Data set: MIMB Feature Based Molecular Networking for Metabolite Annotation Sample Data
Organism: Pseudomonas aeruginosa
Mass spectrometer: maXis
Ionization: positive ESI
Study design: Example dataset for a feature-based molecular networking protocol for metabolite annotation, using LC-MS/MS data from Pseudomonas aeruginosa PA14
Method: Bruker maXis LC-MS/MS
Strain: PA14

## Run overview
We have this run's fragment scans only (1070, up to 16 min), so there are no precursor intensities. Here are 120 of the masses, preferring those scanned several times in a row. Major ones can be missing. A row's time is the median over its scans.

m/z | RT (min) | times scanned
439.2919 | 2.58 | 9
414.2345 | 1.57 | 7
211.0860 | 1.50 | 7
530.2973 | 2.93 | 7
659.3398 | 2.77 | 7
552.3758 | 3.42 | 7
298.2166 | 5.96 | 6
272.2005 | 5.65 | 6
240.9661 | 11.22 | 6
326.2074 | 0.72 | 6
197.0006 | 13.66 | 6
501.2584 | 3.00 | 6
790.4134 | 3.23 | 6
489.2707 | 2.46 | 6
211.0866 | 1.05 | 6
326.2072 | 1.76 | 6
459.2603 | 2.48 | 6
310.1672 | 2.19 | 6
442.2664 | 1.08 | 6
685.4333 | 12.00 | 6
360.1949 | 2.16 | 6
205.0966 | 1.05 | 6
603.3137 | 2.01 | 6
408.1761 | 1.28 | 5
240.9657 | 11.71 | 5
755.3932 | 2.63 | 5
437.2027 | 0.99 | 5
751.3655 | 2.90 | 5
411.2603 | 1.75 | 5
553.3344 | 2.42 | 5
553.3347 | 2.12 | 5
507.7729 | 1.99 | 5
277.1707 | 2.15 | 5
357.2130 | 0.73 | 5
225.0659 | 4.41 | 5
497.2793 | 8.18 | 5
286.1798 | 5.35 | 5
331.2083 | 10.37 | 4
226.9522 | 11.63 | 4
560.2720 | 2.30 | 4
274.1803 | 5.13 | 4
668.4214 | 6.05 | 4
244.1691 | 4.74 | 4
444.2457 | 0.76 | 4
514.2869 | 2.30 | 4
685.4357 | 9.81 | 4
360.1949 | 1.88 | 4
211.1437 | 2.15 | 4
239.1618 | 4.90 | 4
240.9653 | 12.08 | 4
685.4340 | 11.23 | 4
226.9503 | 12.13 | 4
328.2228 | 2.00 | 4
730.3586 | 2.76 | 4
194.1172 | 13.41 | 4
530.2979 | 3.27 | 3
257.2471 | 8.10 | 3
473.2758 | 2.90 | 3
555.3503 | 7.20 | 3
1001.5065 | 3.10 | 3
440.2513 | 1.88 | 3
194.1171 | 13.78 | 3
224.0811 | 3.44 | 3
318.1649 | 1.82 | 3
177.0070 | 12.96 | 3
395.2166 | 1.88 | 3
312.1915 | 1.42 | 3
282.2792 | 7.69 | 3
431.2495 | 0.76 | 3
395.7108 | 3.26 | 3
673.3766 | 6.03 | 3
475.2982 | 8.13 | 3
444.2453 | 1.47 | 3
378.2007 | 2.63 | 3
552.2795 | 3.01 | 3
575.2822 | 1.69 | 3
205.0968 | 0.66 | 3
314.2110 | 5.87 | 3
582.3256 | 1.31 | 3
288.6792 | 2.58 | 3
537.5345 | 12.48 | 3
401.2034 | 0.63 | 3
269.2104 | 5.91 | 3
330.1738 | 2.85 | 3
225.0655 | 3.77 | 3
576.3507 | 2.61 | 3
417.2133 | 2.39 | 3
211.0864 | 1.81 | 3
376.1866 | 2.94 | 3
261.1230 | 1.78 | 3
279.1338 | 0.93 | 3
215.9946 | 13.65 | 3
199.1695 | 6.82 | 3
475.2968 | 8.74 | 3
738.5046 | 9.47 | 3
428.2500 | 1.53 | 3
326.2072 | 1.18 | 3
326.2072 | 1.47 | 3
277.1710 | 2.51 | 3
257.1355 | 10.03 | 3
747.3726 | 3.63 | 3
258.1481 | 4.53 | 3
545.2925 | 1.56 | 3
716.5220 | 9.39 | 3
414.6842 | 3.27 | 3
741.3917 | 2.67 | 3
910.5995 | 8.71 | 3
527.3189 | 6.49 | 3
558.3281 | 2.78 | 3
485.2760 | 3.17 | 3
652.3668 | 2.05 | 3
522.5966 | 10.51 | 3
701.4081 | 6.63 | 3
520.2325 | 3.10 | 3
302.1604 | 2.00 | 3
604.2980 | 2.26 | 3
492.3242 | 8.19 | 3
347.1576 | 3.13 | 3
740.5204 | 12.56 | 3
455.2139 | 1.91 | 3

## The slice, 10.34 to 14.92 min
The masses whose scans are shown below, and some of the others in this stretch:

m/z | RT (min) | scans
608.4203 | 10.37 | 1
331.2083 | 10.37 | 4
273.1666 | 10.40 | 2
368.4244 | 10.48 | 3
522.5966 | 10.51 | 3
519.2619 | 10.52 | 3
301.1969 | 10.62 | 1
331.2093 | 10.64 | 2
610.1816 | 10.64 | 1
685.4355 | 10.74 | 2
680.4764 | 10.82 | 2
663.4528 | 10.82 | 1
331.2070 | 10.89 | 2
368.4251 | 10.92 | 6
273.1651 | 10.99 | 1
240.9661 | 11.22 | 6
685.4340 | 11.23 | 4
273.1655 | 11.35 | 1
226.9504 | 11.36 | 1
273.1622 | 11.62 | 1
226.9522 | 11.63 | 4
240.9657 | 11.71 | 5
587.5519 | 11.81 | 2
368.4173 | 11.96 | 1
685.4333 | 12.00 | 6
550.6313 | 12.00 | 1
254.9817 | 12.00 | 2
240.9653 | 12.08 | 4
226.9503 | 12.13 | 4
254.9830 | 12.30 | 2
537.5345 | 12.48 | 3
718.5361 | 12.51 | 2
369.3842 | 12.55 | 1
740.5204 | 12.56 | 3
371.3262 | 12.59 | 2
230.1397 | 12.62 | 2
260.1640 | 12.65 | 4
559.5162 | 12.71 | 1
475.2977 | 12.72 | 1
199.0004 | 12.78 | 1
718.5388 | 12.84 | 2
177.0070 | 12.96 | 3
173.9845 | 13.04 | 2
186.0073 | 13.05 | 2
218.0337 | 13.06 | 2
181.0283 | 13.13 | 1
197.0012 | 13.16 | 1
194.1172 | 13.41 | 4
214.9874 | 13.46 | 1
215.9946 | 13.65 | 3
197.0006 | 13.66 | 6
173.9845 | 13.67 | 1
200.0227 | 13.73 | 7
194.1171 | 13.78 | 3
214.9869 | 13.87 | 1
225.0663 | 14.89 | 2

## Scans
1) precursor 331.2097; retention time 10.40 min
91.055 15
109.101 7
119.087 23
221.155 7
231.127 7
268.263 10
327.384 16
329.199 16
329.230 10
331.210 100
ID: Small ions: 109.101 C8H13+, 91.055 C7H7+.

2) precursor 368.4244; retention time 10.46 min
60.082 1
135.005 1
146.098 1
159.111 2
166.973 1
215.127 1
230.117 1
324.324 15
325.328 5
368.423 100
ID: Ion formula probably C25H54N+.

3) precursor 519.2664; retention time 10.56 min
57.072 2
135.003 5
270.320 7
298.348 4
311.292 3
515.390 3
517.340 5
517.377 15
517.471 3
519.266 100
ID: No confident match or formula.

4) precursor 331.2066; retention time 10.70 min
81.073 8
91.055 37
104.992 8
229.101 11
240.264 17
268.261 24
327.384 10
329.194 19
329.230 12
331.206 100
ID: Not annotated.

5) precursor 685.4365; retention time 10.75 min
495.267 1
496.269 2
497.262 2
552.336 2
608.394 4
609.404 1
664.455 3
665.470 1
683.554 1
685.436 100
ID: Ion formula probably C42H63NaO4P+. This ion alone may not settle the call.

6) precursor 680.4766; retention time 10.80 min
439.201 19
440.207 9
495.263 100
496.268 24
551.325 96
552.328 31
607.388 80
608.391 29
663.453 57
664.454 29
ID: Ion formula probably C42H67NO4P+. Likely class: Organic phosphoric acids and derivatives.
Peaks:
m/z 495.263 C30H40O4P+
m/z 607.388 C38H56O4P+ (loss of C4H11N)
m/z 663.453 C42H64O4P+ (loss of NH3)
m/z 664.454 C41H63NO4P+ (loss of CH4)

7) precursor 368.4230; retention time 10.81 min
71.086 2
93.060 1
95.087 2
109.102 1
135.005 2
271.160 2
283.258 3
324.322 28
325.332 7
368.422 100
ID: Small ions: 109.102 C8H13+, 95.087 C7H11+, 71.086 C5H11+.

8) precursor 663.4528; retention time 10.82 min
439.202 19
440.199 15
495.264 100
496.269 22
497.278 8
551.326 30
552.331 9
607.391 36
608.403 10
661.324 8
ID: Likely Tris(2,4-di-tert-butylphenyl)phosphate, CC(C)(C)c1ccc(OP(=O)(Oc2ccc(C(C)(C)C)cc2C(C)(C)C)Oc2ccc(C(C)(C)C)cc2C(C)(C)C)c(C(C)(C)C)c1 (C42H63O4P, [M+H]+). Likely class: Organic phosphoric acids and derivatives.
Candidates for C42H63O4P [M+H]+, with the chance of each:
80% Tris(2,4-di-tert-butylphenyl)phosphate, CC(C)(C)c1ccc(OP(=O)(Oc2ccc(C(C)(C)C)cc2C(C)(C)C)Oc2ccc(C(C)(C)C)cc2C(C)(C)C)c(C(C)(C)C)c1
20% something else
Peaks:
m/z 439.202 C26H32O4P+
m/z 495.264 C30H40O4P+
m/z 551.326 C34H48O4P+
m/z 607.391 C38H56O4P+ (loss of C4H8)
m/z 608.403 C38H57O4P+•

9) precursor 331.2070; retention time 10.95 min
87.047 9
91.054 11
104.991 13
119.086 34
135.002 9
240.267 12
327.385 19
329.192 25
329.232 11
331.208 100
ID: Small ions: 119.086 C9H11+, 91.054 C7H7+.

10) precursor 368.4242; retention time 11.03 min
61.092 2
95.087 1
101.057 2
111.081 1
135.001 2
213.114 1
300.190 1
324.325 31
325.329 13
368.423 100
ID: Ion formula probably C25H54N+.

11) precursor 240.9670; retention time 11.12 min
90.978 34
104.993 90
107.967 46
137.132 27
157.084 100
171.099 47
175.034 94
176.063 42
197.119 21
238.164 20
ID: Unknown.

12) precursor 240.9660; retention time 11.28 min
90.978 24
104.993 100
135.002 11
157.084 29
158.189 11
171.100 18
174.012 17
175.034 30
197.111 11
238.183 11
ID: No annotation.

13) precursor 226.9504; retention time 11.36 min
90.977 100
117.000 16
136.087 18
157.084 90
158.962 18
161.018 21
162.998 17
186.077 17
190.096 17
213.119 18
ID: Not annotated.

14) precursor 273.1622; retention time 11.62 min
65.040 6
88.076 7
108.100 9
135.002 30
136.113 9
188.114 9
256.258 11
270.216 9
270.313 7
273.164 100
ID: Small ions: 136.113 C9H14N+, 88.076 C4H10NO+.

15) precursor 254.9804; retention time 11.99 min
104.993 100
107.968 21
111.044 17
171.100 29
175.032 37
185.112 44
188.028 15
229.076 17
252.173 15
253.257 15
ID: No annotation.

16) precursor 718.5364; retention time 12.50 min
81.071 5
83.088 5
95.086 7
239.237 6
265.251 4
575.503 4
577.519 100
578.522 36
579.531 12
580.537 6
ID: [M+H]+ of PE 34:1, C39H76NO8P (rule-based lipid annotation).
Peaks:
m/z 95.086 C7H11+
m/z 239.237 C16H31O+
m/z 575.503 C37H67O4+
m/z 577.519 C37H69O4+

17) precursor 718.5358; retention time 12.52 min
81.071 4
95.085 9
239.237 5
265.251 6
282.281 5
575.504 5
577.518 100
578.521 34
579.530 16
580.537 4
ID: PE 34:1, C39H76NO8P, [M+H]+; phosphatidylethanolamine by its class-specific fragments.
Peaks:
m/z 81.071 C6H9+
m/z 95.085 C7H11+
m/z 239.237 C16H31O+
m/z 265.251 C18H33O+
m/z 282.281 C18H36NO+
m/z 575.504 C37H67O4+
m/z 577.518 C37H69O4+

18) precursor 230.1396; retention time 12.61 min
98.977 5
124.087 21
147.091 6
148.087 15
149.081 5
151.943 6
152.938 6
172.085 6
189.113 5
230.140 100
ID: Ion formula probably C12H16N5+. The call may need more than this one scan.

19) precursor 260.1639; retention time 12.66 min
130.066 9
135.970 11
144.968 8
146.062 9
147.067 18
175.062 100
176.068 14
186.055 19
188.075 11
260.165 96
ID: Ion C16H22NO2+, likely [M+H]+ of C16H21NO2; structure open. Likely class: Quinolines and derivatives.
Candidates for C16H21NO2 [M+H]+, with the chance of each:
32% 2-heptyl-3-hydroxy-4(1H)-Quinolone, CCCCCCCc1nc2ccccc2c(O)c1O
68% something else
Peaks:
m/z 147.067 C9H9NO+•
m/z 175.062 C10H9NO2+•
m/z 260.165 C16H22NO2+ precursor

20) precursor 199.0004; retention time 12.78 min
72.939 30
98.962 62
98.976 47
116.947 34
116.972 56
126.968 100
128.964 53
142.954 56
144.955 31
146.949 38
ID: Reads as inorganic or metal-containing ion.

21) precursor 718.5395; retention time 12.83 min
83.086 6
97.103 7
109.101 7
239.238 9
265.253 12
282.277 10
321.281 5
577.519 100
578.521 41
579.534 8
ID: Lipid: PE 34:1 (C39H76NO8P, [M+H]+).
Peaks:
m/z 83.086 C6H11+
m/z 109.101 C8H13+
m/z 239.238 C16H31O+
m/z 265.253 C18H33O+
m/z 577.519 C37H69O4+
m/z 579.534 C37H71O4+

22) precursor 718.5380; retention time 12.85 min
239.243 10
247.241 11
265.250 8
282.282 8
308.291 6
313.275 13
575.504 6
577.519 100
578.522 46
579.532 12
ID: Lipid: PE 34:1 (C39H76NO8P, [M+H]+).
Peaks:
m/z 247.241 C18H31+
m/z 313.275 C19H37O3+
m/z 575.504 C37H67O4+
m/z 577.519 C37H69O4+
m/z 579.532 C37H71O4+

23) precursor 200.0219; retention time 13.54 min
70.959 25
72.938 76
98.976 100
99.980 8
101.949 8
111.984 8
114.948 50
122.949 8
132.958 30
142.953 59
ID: Reads as inorganic or metal-containing ion.

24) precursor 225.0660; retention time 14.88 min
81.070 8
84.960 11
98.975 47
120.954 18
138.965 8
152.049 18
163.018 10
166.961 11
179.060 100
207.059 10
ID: Tentatively phenazine-1-carboxylic acid, O=C(O)c1cccc2nc3ccccc3nc12 (C13H8N2O2, [M+H]+).
Candidates for C13H8N2O2 [M+H]+, with the chance of each:
58% phenazine-1-carboxylic acid, O=C(O)c1cccc2nc3ccccc3nc12
42% something else
Peaks:
m/z 152.049 C11H6N+ (loss of C2H3NO2)
m/z 179.060 C12H7N2+ (loss of CH2O2)

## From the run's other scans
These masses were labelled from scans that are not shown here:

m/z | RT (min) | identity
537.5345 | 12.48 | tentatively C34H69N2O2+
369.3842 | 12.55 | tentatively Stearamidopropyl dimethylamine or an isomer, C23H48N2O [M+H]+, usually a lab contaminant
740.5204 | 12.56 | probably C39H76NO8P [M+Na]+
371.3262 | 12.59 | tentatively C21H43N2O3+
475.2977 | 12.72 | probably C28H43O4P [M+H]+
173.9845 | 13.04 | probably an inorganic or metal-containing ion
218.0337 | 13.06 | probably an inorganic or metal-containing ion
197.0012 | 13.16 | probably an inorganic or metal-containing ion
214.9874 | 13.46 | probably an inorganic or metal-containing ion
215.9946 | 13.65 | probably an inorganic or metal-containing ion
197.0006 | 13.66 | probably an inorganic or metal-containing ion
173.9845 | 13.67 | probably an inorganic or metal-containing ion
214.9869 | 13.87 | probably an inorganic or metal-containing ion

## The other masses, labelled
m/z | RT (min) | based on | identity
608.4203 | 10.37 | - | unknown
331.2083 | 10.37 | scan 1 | unknown
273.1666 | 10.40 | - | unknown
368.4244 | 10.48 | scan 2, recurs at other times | tentatively C25H54N+ (perhaps background, or a peak's tail)
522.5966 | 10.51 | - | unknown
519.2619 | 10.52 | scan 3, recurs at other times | unknown (perhaps background, or a peak's tail)
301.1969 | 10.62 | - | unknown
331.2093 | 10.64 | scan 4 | unknown
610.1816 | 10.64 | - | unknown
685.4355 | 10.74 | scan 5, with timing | probably [M+Na]+ of the molecule that gives 663.4528 (likely Tris(2,4-di-tert-butylphenyl)phosphate), usually a lab contaminant
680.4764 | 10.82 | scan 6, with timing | probably [M+NH4]+ of the molecule that gives 663.4528 (likely Tris(2,4-di-tert-butylphenyl)phosphate), usually a lab contaminant
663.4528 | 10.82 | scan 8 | likely Tris(2,4-di-tert-butylphenyl)phosphate, C42H63O4P [M+H]+, usually a lab contaminant
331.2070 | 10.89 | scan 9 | unknown
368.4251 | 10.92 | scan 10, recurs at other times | tentatively C25H54N+ (perhaps background, or a peak's tail)
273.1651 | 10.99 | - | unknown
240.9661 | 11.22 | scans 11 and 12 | unknown
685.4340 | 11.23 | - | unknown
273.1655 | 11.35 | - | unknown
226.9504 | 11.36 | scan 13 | unknown
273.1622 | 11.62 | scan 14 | unknown
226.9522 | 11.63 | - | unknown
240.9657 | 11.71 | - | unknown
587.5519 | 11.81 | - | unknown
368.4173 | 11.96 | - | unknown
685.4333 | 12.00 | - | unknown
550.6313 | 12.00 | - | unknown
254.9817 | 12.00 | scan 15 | unknown
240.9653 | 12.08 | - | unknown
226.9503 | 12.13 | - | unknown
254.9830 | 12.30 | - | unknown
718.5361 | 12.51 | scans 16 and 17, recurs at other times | PE 34:1, C39H76NO8P [M+H]+ (perhaps background, or a peak's tail)
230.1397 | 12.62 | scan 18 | tentatively C12H16N5+
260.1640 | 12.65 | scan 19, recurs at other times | probably C16H21NO2 [M+H]+ (perhaps background, or a peak's tail)
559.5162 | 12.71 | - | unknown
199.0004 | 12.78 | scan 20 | probably an inorganic or metal-containing ion
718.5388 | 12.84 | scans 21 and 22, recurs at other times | PE 34:1, C39H76NO8P [M+H]+ (perhaps background, or a peak's tail)
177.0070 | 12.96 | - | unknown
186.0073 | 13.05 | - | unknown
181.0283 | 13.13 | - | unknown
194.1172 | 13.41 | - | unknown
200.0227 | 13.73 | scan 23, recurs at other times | probably an inorganic or metal-containing ion (perhaps background, or a peak's tail)
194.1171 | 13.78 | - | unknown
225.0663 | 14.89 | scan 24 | tentatively phenazine-1-carboxylic acid, C13H8N2O2 [M+H]+

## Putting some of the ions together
- At 10.82 min, 3 masses probably come from one molecule, likely Tris(2,4-di-tert-butylphenyl)phosphate (C42H63O4P), usually a lab contaminant: 663.4528 [M+H]+, 685.4355 [M+Na]+ and 680.4764 [M+NH4]+.